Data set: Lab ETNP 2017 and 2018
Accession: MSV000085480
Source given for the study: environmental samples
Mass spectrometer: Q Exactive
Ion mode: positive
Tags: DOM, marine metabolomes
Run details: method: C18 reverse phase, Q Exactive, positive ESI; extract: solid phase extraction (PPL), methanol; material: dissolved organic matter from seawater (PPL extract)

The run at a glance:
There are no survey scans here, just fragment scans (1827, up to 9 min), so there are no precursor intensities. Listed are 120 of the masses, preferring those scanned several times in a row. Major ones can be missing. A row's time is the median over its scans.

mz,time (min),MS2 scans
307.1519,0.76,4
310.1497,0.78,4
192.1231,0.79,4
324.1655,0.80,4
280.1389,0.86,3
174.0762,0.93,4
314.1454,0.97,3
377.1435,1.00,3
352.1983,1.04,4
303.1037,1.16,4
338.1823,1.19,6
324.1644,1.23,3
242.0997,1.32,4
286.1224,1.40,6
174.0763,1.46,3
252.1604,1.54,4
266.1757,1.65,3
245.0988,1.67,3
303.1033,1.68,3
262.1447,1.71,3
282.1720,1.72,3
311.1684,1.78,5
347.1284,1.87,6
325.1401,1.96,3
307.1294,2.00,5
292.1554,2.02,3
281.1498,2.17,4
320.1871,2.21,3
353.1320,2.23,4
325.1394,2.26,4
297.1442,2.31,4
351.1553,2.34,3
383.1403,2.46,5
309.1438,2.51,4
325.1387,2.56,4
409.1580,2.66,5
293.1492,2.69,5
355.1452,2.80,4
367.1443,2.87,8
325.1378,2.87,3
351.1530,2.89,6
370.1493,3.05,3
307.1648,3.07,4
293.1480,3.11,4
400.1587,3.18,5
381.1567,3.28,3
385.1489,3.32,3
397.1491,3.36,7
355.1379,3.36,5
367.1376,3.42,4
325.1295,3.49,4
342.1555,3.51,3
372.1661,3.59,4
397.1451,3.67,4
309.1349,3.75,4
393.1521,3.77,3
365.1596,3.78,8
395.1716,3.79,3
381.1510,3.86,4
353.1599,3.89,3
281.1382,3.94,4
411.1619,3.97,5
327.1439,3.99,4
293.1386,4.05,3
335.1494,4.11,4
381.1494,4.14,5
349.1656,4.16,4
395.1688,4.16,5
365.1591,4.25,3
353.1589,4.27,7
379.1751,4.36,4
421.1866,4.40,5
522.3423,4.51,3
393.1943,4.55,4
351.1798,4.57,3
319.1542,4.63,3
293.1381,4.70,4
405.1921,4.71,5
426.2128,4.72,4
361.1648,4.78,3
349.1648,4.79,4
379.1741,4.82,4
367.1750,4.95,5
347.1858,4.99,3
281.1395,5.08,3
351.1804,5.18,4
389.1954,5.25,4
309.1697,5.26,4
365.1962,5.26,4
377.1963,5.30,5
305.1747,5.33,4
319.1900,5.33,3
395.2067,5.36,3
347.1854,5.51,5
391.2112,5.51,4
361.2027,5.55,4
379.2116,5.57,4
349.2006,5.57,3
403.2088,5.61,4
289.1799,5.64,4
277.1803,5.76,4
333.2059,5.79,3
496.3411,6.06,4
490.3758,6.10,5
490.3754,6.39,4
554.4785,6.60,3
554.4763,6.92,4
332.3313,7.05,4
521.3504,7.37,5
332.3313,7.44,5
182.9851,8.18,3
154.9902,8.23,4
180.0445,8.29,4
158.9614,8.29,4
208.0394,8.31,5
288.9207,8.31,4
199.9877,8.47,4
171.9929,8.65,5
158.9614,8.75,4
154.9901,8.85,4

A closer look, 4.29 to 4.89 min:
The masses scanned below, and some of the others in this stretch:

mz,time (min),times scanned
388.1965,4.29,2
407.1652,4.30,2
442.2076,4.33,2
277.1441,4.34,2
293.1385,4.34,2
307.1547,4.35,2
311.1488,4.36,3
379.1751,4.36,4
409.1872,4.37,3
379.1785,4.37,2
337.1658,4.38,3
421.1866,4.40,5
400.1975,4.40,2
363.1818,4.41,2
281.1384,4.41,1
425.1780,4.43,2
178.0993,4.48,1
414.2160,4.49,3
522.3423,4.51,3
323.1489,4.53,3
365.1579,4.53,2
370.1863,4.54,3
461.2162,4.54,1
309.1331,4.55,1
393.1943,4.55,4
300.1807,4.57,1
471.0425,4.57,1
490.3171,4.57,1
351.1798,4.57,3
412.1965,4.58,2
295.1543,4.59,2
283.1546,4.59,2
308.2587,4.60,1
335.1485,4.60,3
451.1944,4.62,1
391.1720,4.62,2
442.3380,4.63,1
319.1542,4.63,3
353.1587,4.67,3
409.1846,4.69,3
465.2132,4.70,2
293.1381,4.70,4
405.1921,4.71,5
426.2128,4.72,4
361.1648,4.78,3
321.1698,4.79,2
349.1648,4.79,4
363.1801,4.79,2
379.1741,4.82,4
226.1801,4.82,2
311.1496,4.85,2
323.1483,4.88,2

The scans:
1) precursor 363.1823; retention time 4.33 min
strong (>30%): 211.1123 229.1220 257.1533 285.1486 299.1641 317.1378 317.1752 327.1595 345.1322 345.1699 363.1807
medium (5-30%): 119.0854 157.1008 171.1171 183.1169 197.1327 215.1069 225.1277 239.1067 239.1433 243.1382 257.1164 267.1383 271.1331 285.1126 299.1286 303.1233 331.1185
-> Likely formula C20H26O6 ([M+H]+, ion C20H27O6+).
Assigned peaks:
  119.0854 C9H11+
  157.1008 C12H13+
  171.1171 C13H15+
  183.1169 C14H15+
  197.1327 C15H17+
  211.1123 C15H15O+
  215.1069 C14H15O2+
  225.1277 C16H17O+
  229.1220 C15H17O2+
  239.1433 C17H19O+
  243.1382 C16H19O2+
  257.1164 C16H17O3+
  257.1533 C17H21O2+
  267.1383 C18H19O2+
  271.1331 C17H19O3+ loss of C3H8O3
  285.1126 C17H17O4+
  285.1486 C18H21O3+ loss of C2H6O3
  299.1286 C18H19O4+
  299.1641 C19H23O3+ loss of CH2O2 + H2O
  303.1233 C17H19O5+ loss of C3H8O
  317.1378 C18H21O5+ loss of C2H6O
  317.1752 C19H25O4+ loss of CH2O2
  327.1595 C20H23O4+ loss of 2 H2O
  345.1699 C20H25O5+ loss of H2O
  363.1807 C20H27O6+ (precursor)

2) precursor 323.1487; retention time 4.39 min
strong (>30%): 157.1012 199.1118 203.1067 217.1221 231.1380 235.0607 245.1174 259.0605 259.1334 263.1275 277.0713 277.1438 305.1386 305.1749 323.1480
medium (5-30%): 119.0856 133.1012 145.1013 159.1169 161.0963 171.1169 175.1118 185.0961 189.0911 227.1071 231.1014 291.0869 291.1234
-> Likely formula C17H22O6 ([M+H]+, ion C17H23O6+).
Assigned peaks:
  119.0856 C9H11+
  157.1012 C12H13+
  159.1169 C12H15+
  161.0963 C11H13O+
  171.1169 C13H15+
  175.1118 C12H15O+
  185.0961 C13H13O+
  189.0911 C12H13O2+
  199.1118 C14H15O+
  203.1067 C13H15O2+
  217.1221 C14H17O2+
  227.1071 C15H15O2+
  231.1014 C14H15O3+ loss of C3H8O3
  231.1380 C15H19O2+ loss of C2H4O4
  235.0607 C12H11O5+ loss of C5H12O
  245.1174 C15H17O3+ loss of C2H6O3
  259.1334 C16H19O3+ loss of CH2O2 + H2O
  263.1275 C15H19O4+ loss of C2H4O2
  277.1438 C16H21O4+ loss of CH2O2
  291.1234 C16H19O5+ loss of CH4O
  305.1386 C17H21O5+ loss of H2O
  323.1480 C17H23O6+ (precursor)

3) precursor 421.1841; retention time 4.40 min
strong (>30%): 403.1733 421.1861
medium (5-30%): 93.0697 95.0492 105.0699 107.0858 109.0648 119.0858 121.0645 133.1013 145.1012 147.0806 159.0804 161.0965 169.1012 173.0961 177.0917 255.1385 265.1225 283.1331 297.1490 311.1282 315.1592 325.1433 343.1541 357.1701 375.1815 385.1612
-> Likely formula C22H28O8 ([M+H]+, ion C22H29O8+).
Assigned peaks:
  93.0697 C7H9+
  95.0492 C6H7O+
  105.0699 C8H9+
  107.0858 C8H11+
  109.0648 C7H9O+
  119.0858 C9H11+
  121.0645 C8H9O+
  147.0806 C10H11O+
  159.0804 C11H11O+
  161.0965 C11H13O+
  169.1012 C13H13+
  173.0961 C12H13O+
  177.0917 C11H13O2+
  255.1385 C17H19O2+
  283.1331 C18H19O3+
  297.1490 C19H21O3+
  311.1282 C19H19O4+
  315.1592 C19H23O4+
  325.1433 C20H21O4+
  343.1541 C20H23O5+ loss of C2H6O3
  357.1701 C21H25O5+ loss of CH2O2 + H2O
  375.1815 C21H27O6+ loss of CH2O2
  421.1861 C22H29O8+ (precursor)

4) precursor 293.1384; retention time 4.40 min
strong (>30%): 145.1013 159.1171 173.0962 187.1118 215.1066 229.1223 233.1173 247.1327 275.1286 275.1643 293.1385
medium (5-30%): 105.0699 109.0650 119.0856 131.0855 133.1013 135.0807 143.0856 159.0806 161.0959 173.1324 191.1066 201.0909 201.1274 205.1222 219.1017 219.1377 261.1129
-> Ion formula C16H21O5+; adduct and structure open.
Assigned peaks:
  105.0699 C8H9+
  109.0650 C7H9O+
  119.0856 C9H11+
  131.0855 C10H11+
  135.0807 C9H11O+
  143.0856 C11H11+
  159.0806 C11H11O+
  159.1171 C12H15+
  161.0959 C11H13O+
  173.0962 C12H13O+
  173.1324 C13H17+
  187.1118 C13H15O+
  191.1066 C12H15O2+
  201.0909 C13H13O2+ loss of C3H8O3
  201.1274 C14H17O+ loss of C2H4O4
  205.1222 C13H17O2+ loss of C3H4O3
  215.1066 C14H15O2+ loss of C2H6O3
  219.1017 C13H15O3+ loss of C3H6O2
  219.1377 C14H19O2+ loss of C2H2O3
  229.1223 C15H17O2+ loss of CH2O2 + H2O
  233.1173 C14H17O3+ loss of C2H4O2
  247.1327 C15H19O3+ loss of CH2O2
  261.1129 C15H17O4+ loss of CH4O
  275.1286 C16H19O4+ loss of H2O
  293.1385 C16H21O5+ (precursor)

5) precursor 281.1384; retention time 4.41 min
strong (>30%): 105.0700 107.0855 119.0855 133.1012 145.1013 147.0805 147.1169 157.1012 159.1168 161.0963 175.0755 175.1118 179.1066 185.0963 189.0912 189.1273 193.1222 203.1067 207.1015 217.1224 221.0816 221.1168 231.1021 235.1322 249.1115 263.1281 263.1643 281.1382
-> Ion formula C15H21O5+; adduct and structure open.
Assigned peaks:
  105.0700 C8H9+
  107.0855 C8H11+
  119.0855 C9H11+
  147.0805 C10H11O+
  147.1169 C11H15+
  157.1012 C12H13+
  159.1168 C12H15+
  161.0963 C11H13O+
  175.0755 C11H11O2+
  175.1118 C12H15O+
  179.1066 C11H15O2+
  185.0963 C13H13O+
  189.0912 C12H13O2+ loss of C3H8O3
  189.1273 C13H17O+ loss of C2H4O4
  193.1222 C12H17O2+ loss of C3H4O3
  203.1067 C13H15O2+ loss of C2H6O3
  207.1015 C12H15O3+ loss of C3H6O2
  217.1224 C14H17O2+ loss of CH2O2 + H2O
  221.0816 C12H13O4+ loss of C3H8O
  221.1168 C13H17O3+ loss of C2H4O2
  231.1021 C14H15O3+
  235.1322 C14H19O3+ loss of CH2O2
  249.1115 C14H17O4+ loss of CH4O
  263.1281 C15H19O4+ loss of H2O
  281.1382 C15H21O5+ (precursor)

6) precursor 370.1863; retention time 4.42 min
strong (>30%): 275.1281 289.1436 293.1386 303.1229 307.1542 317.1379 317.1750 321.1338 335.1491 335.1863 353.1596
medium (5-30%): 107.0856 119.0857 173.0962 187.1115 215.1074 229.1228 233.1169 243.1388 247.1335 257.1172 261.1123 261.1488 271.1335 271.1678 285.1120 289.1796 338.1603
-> Ion formula C18H28NO7+; adduct and structure open.
Assigned peaks:
  107.0856 C8H11+
  119.0857 C9H11+
  173.0962 C12H13O+
  187.1115 C13H15O+
  229.1228 C15H17O2+
  233.1169 C14H17O3+
  243.1388 C16H19O2+
  247.1335 C15H19O3+
  257.1172 C16H17O3+
  261.1123 C15H17O4+
  261.1488 C16H21O3+
  271.1335 C17H19O3+
  275.1281 C16H19O4+
  285.1120 C17H17O4+
  289.1436 C17H21O4+
  293.1386 C16H21O5+ loss of C2H7NO2
  303.1229 C17H19O5+
  307.1542 C17H23O5+ loss of CH5NO2
  317.1379 C18H21O5+ loss of 2 H2O + NH3
  321.1338 C17H21O6+
  335.1491 C18H23O6+ loss of H2O + NH3
  338.1603 C17H24NO6+ loss of CH4O
  353.1596 C18H25O7+ loss of NH3

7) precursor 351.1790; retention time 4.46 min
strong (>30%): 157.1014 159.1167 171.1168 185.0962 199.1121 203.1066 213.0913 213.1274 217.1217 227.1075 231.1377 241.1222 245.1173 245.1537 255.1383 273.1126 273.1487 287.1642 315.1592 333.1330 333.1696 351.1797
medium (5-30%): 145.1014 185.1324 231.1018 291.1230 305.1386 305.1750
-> Likely formula C19H26O6 ([M+H]+, ion C19H27O6+).
Assigned peaks:
  157.1014 C12H13+
  159.1167 C12H15+
  171.1168 C13H15+
  185.0962 C13H13O+
  185.1324 C14H17+
  199.1121 C14H15O+
  203.1066 C13H15O2+
  213.1274 C15H17O+
  217.1217 C14H17O2+
  231.1018 C14H15O3+
  231.1377 C15H19O2+
  241.1222 C16H17O2+
  245.1173 C15H17O3+
  245.1537 C16H21O2+
  255.1383 C17H19O2+
  273.1126 C16H17O4+
  273.1487 C17H21O3+ loss of C2H6O3
  287.1642 C18H23O3+ loss of CH2O2 + H2O
  291.1230 C16H19O5+ loss of C3H8O
  305.1386 C17H21O5+ loss of C2H6O
  305.1750 C18H25O4+ loss of CH2O2
  315.1592 C19H23O4+ loss of 2 H2O
  333.1696 C19H25O5+ loss of H2O
  351.1797 C19H27O6+ (precursor)

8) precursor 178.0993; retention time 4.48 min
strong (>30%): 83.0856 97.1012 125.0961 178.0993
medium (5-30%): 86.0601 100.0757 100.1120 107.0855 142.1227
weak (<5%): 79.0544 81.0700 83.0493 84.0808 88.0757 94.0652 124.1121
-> [M+H]+ of C8H16ClNO; best candidate, uncertain: 8-chlorooctanamide, NC(=O)CCCCCCCCl.
Structure candidates for C8H16ClNO [M+H]+, most likely first:
  8-chlorooctanamide, NC(=O)CCCCCCCCl, p=0.64
  something else, p=0.36
Assigned peaks:
  79.0544 C6H7+
  81.0700 C6H9+
  83.0856 C6H11+ loss of C2H6ClNO
  86.0601 C4H8NO+ loss of C4H9Cl
  97.1012 C7H13+ loss of CH4ClNO
  100.0757 C5H10NO+ loss of C3H7Cl
  100.1120 C6H14N+ loss of C2H3ClO
  142.1227 C8H16NO+ loss of HCl
  178.0993 C8H17ClNO+ (precursor)

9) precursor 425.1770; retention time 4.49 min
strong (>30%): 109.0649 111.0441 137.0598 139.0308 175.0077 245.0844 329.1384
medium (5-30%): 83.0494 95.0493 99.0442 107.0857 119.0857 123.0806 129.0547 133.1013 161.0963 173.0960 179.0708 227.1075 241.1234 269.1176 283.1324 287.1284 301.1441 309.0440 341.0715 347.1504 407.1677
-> Mass differences fit H2O to 407.1677. Low-mass fragments fit 129.0547 C6H9O3+, 123.0806 C8H11O+, 119.0857 C9H11+, 111.0441 C6H7O2+, 109.0649 C7H9O+, 107.0857 C8H11+, 99.0442 C5H7O2+, 95.0493 C6H7O+, 83.0494 C5H7O+. No confident formula. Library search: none.

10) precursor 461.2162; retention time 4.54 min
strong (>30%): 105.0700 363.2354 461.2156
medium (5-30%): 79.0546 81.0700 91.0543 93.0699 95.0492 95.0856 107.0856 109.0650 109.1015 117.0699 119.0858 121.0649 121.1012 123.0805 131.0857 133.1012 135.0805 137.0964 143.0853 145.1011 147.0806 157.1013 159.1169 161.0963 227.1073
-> Low-mass fragments fit 159.1169 C12H15+, 157.1013 C12H13+, 143.0853 C11H11+, 137.0964 C9H13O+, 135.0805 C9H11O+, 131.0857 C10H11+, 123.0805 C8H11O+, 121.1012 C9H13+, 121.0649 C8H9O+, 119.0858 C9H11+, 117.0699 C9H9+, 109.1015 C8H13+, 109.0650 C7H9O+, 107.0856 C8H11+, 105.0700 C8H9+, 95.0856 C7H11+, 95.0492 C6H7O+, 93.0699 C7H9+, 91.0543 C7H7+, 81.0700 C6H9+, 79.0546 C6H7+. Often a marker: 91.0543 (benzyl or tropylium); isomers are possible. Formula candidates: C19H34N4O7P+, score 0.10. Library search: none.

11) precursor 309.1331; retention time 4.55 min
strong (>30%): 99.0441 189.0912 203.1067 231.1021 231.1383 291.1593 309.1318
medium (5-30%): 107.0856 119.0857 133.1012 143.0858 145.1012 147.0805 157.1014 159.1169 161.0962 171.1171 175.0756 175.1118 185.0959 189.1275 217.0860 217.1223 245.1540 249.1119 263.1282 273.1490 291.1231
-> Ion formula C16H21O6+; adduct and structure open.
Assigned peaks:
  99.0441 C5H7O2+
  107.0856 C8H11+
  119.0857 C9H11+
  143.0858 C11H11+
  147.0805 C10H11O+
  157.1014 C12H13+
  159.1169 C12H15+
  161.0962 C11H13O+
  171.1171 C13H15+
  175.0756 C11H11O2+
  175.1118 C12H15O+
  185.0959 C13H13O+
  189.0912 C12H13O2+
  189.1275 C13H17O+
  203.1067 C13H15O2+
  217.0860 C13H13O3+ loss of C3H8O3
  217.1223 C14H17O2+ loss of C2H4O4
  231.1021 C14H15O3+ loss of C2H6O3
  231.1383 C15H19O2+ loss of CH2O4
  249.1119 C14H17O4+ loss of C2H4O2
  263.1282 C15H19O4+ loss of CH2O2
  291.1231 C16H19O5+ loss of H2O
  309.1318 C16H21O6+ (precursor)

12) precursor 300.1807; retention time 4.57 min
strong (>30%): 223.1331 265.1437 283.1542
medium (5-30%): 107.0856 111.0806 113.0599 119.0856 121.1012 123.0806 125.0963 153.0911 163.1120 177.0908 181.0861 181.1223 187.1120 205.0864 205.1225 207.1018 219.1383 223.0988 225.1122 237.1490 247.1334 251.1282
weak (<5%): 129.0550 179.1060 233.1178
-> Likely formula C15H22O5 ([M+NH4]+, ion C15H26NO5+).
Assigned peaks:
  107.0856 C8H11+
  111.0806 C7H11O+
  113.0599 C6H9O2+
  119.0856 C9H11+
  121.1012 C9H13+
  123.0806 C8H11O+
  125.0963 C8H13O+
  129.0550 C6H9O3+
  153.0911 C9H13O2+
  163.1120 C11H15O+
  179.1060 C11H15O2+
  181.0861 C10H13O3+
  181.1223 C11H17O2+
  187.1120 C13H15O+
  205.0864 C12H13O3+
  205.1225 C13H17O2+
  207.1018 C12H15O3+
  219.1383 C14H19O2+
  223.1331 C13H19O3+ loss of C2H7NO2
  225.1122 C12H17O4+ loss of C3H9NO
  233.1178 C14H17O3+
  237.1490 C14H21O3+ loss of CH5NO2
  247.1334 C15H19O3+ loss of 2 H2O + NH3
  251.1282 C14H19O4+
  265.1437 C15H21O4+ loss of H2O + NH3
  283.1542 C15H23O5+ loss of NH3

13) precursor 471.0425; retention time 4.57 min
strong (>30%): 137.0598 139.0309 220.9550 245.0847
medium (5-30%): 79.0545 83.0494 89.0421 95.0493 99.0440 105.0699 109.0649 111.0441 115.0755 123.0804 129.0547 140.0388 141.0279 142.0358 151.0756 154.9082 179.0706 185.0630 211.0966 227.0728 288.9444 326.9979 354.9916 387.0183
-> Low-mass fragments fit 129.0547 C6H9O3+, 123.0804 C8H11O+, 115.0755 C6H11O2+, 111.0441 C6H7O2+, 109.0649 C7H9O+, 105.0699 C8H9+, 99.0440 C5H7O2+, 95.0493 C6H7O+, 83.0494 C5H7O+, 79.0545 C6H7+. No confident formula. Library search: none.

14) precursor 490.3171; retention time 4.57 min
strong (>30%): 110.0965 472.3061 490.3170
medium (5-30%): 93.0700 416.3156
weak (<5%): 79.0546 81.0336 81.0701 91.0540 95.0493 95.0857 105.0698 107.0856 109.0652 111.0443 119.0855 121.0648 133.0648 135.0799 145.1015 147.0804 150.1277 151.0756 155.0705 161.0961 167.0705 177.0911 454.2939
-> Ion formula C28H44NO6+; adduct and structure open.
Assigned peaks:
  81.0701 C6H9+
  93.0700 C7H9+
  95.0493 C6H7O+
  107.0856 C8H11+
  110.0965 C7H12N+
  416.3156 C26H42NO3+ loss of C2H2O3
  454.2939 C28H40NO4+ loss of 2 H2O
  472.3061 C28H42NO5+ loss of H2O
  490.3170 C28H44NO6+ (precursor)

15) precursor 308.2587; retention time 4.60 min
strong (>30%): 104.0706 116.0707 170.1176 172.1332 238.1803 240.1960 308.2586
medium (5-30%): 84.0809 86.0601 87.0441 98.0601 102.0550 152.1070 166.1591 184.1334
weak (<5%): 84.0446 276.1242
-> Ion formula C19H34NO2+; adduct and structure open.
Assigned peaks:
  84.0809 C5H10N+
  86.0601 C4H8NO+
  87.0441 C4H7O2+
  98.0601 C5H8NO+
  102.0550 C4H8NO2+
  104.0706 C4H10NO2+
  116.0707 C5H10NO2+
  152.1070 C9H14NO+
  166.1591 C11H20N+
  170.1176 C9H16NO2+
  172.1332 C9H18NO2+
  184.1334 C10H18NO2+
  238.1803 C14H24NO2+ loss of C5H10
  240.1960 C14H26NO2+ loss of C5H8
  308.2586 C19H34NO2+ (precursor)

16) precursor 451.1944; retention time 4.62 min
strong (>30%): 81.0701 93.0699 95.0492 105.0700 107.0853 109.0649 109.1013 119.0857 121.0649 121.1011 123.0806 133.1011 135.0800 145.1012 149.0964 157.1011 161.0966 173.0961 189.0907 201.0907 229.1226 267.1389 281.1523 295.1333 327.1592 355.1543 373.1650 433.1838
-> Ion formula probably C23H31O9+. A better scan would help confirm this.
Assigned peaks:
  81.0701 C6H9+
  93.0699 C7H9+
  95.0492 C6H7O+
  105.0700 C8H9+
  107.0853 C8H11+
  109.0649 C7H9O+
  109.1013 C8H13+
  119.0857 C9H11+
  121.0649 C8H9O+
  121.1011 C9H13+
  123.0806 C8H11O+
  135.0800 C9H11O+
  149.0964 C10H13O+
  157.1011 C12H13+
  161.0966 C11H13O+
  173.0961 C12H13O+
  189.0907 C12H13O2+
  201.0907 C13H13O2+
  229.1226 C15H17O2+
  267.1389 C18H19O2+
  327.1592 C20H23O4+
  355.1543 C21H23O5+
  373.1650 C21H25O6+ loss of C2H6O3

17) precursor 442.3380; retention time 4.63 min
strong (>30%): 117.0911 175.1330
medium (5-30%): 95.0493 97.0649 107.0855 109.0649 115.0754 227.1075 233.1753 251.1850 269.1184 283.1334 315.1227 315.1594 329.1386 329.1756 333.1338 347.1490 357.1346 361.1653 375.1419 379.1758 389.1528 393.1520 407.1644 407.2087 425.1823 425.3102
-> Likely PPG (7), CC(O)COC(C)COC(C)COC(C)COC(C)COC(C)COC(C)CO or a close isomer (C21H44O8, [M+NH4]+). Class: Organooxygen compounds. A better scan would help confirm this.
Structure candidates for C21H44O8 [M+NH4]+, most likely first:
  PPG (7), CC(O)COC(C)COC(C)COC(C)COC(C)COC(C)COC(C)CO, p=0.15
  something else, p=0.85
Assigned peaks:
  95.0493 C6H7O+
  97.0649 C6H9O+
  107.0855 C8H11+
  109.0649 C7H9O+
  115.0754 C6H11O2+
  117.0911 C6H13O2+
  175.1330 C9H19O3+
  233.1753 C12H25O4+
  251.1850 C12H27O5+
  425.3102 C21H45O8+ loss of NH3

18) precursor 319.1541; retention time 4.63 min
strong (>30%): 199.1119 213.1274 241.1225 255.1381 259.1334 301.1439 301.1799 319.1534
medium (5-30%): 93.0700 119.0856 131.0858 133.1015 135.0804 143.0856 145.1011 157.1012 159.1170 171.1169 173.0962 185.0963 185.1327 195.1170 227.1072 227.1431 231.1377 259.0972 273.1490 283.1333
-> Ion formula C18H23O5+; adduct and structure open.
Assigned peaks:
  93.0700 C7H9+
  119.0856 C9H11+
  131.0858 C10H11+
  135.0804 C9H11O+
  143.0856 C11H11+
  157.1012 C12H13+
  159.1170 C12H15+
  171.1169 C13H15+
  173.0962 C12H13O+
  185.0963 C13H13O+
  185.1327 C14H17+
  195.1170 C15H15+
  199.1119 C14H15O+
  213.1274 C15H17O+
  227.1072 C15H15O2+ loss of C3H8O3
  227.1431 C16H19O+ loss of C2H4O4
  231.1377 C15H19O2+ loss of C3H4O3
  241.1225 C16H17O2+ loss of C2H6O3
  255.1381 C17H19O2+ loss of CH2O2 + H2O
  259.0972 C15H15O4+ loss of C3H8O
  259.1334 C16H19O3+ loss of C2H4O2
  273.1490 C17H21O3+ loss of CH2O2
  283.1333 C18H19O3+ loss of 2 H2O
  301.1439 C18H21O4+ loss of H2O
  319.1534 C18H23O5+ (precursor)

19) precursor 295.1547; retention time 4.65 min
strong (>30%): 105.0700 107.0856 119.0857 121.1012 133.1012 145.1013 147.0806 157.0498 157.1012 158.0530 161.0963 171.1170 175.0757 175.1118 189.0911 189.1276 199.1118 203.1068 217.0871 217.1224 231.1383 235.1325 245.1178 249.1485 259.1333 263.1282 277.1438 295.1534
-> Likely formula C16H22O5 ([M+H]+, ion C16H23O5+).
Assigned peaks:
  105.0700 C8H9+
  107.0856 C8H11+
  119.0857 C9H11+
  121.1012 C9H13+
  147.0806 C10H11O+
  157.0498 C7H9O4+
  157.1012 C12H13+
  161.0963 C11H13O+
  171.1170 C13H15+
  175.0757 C11H11O2+
  175.1118 C12H15O+
  189.0911 C12H13O2+
  189.1276 C13H17O+
  199.1118 C14H15O+
  203.1068 C13H15O2+ loss of C3H8O3
  217.1224 C14H17O2+ loss of C2H6O3
  231.1383 C15H19O2+ loss of CH2O2 + H2O
  235.1325 C14H19O3+ loss of C2H4O2
  245.1178 C15H17O3+
  249.1485 C15H21O3+ loss of CH2O2
  259.1333 C16H19O3+ loss of 2 H2O
  263.1282 C15H19O4+ loss of CH4O
  277.1438 C16H21O4+ loss of H2O
  295.1534 C16H23O5+ (precursor)

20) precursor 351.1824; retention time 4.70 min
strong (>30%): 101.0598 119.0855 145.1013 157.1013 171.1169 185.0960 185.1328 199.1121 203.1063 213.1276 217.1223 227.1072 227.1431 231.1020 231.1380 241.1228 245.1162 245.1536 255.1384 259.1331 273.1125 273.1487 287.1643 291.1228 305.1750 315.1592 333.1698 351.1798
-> Likely formula C19H26O6 ([M+H]+, ion C19H27O6+).
Assigned peaks:
  101.0598 C5H9O2+
  119.0855 C9H11+
  157.1013 C12H13+
  171.1169 C13H15+
  185.0960 C13H13O+
  185.1328 C14H17+
  199.1121 C14H15O+
  203.1063 C13H15O2+
  213.1276 C15H17O+
  217.1223 C14H17O2+
  227.1431 C16H19O+
  231.1020 C14H15O3+
  231.1380 C15H19O2+
  241.1228 C16H17O2+
  245.1536 C16H21O2+
  255.1384 C17H19O2+
  259.1331 C16H19O3+ loss of C3H8O3
  273.1125 C16H17O4+
  273.1487 C17H21O3+ loss of C2H6O3
  287.1643 C18H23O3+ loss of CH2O2 + H2O
  291.1228 C16H19O5+ loss of C3H8O
  305.1750 C18H25O4+ loss of CH2O2
  315.1592 C19H23O4+ loss of 2 H2O
  333.1698 C19H25O5+ loss of H2O
  351.1798 C19H27O6+ (precursor)

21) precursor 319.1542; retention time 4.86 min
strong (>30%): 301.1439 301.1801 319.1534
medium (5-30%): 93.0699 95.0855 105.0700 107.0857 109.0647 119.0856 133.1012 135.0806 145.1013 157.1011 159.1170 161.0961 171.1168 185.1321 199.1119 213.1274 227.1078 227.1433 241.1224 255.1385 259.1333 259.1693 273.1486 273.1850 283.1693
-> Ion formula C18H23O5+; adduct and structure open.
Assigned peaks:
  93.0699 C7H9+
  95.0855 C7H11+
  105.0700 C8H9+
  107.0857 C8H11+
  109.0647 C7H9O+
  119.0856 C9H11+
  135.0806 C9H11O+
  157.1011 C12H13+
  159.1170 C12H15+
  161.0961 C11H13O+
  171.1168 C13H15+
  185.1321 C14H17+
  199.1119 C14H15O+
  213.1274 C15H17O+
  227.1433 C16H19O+ loss of C2H4O4
  241.1224 C16H17O2+ loss of C2H6O3
  255.1385 C17H19O2+ loss of CH2O2 + H2O
  259.1333 C16H19O3+ loss of C2H4O2
  273.1486 C17H21O3+ loss of CH2O2
  301.1439 C18H21O4+ loss of H2O
  319.1534 C18H23O5+ (precursor)

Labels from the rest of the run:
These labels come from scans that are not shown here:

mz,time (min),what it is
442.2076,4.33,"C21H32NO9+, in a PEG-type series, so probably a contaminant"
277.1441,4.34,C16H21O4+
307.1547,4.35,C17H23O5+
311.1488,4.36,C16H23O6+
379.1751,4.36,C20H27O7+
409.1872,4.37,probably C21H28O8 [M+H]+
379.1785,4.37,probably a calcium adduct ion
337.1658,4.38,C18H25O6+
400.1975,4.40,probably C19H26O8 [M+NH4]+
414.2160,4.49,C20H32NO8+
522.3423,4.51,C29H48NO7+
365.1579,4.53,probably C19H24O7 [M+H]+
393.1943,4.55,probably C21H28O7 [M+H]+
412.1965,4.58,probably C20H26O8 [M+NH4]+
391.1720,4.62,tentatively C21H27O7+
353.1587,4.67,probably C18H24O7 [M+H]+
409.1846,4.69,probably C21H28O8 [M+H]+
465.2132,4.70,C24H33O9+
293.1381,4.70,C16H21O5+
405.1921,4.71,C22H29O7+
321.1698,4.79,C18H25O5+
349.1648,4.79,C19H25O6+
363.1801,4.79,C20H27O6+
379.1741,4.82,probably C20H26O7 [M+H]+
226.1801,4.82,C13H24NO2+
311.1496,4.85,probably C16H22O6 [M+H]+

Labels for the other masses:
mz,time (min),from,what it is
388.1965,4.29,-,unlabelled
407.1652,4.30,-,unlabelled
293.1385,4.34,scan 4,C16H21O5+
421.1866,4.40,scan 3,probably C22H28O8 [M+H]+
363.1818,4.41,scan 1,probably C20H26O6 [M+H]+
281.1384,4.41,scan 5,C15H21O5+
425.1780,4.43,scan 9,unlabelled
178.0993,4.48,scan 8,"tentatively 8-chlorooctanamide, C8H16ClNO [M+H]+"
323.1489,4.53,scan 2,probably C17H22O6 [M+H]+
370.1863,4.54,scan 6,C18H28NO7+
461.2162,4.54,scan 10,unlabelled
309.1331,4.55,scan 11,C16H21O6+
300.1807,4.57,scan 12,probably C15H22O5 [M+NH4]+
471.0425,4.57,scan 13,unlabelled
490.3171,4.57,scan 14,C28H44NO6+
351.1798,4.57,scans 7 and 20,probably C19H26O6 [M+H]+
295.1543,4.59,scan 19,probably C16H22O5 [M+H]+
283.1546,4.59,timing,probably [M+H]+ of the molecule that gives 300.1807 (C15H22O5)
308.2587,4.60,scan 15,C19H34NO2+
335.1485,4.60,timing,probably [M+H-H2O]+ of the molecule that gives 353.1587 (C18H24O7)
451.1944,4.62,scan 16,tentatively C23H31O9+
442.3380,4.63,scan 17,"likely PPG (7) or an isomer, C21H44O8 [M+NH4]+, usually a lab contaminant"
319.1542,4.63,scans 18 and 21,C18H23O5+
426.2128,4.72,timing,probably [M+NH4]+ of the molecule that gives 409.1846 (C21H28O8)
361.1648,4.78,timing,probably [M+H-H2O]+ of the molecule that gives 379.1741 (C20H26O7)
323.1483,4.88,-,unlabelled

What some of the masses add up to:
- At 4.57 min, 2 masses probably come from one molecule, C15H22O5: 300.1807 [M+NH4]+ and 283.1546 [M+H]+.
- At 4.67 min, 2 masses probably come from one molecule, C18H24O7: 353.1587 [M+H]+ and 335.1485 [M+H-H2O]+.
- At 4.69 min, 2 masses probably come from one molecule, C21H28O8: 409.1846 [M+H]+ and 426.2128 [M+NH4]+.
- At 4.82 min, 2 masses probably come from one molecule, C20H26O7: 379.1741 [M+H]+ and 361.1648 [M+H-H2O]+.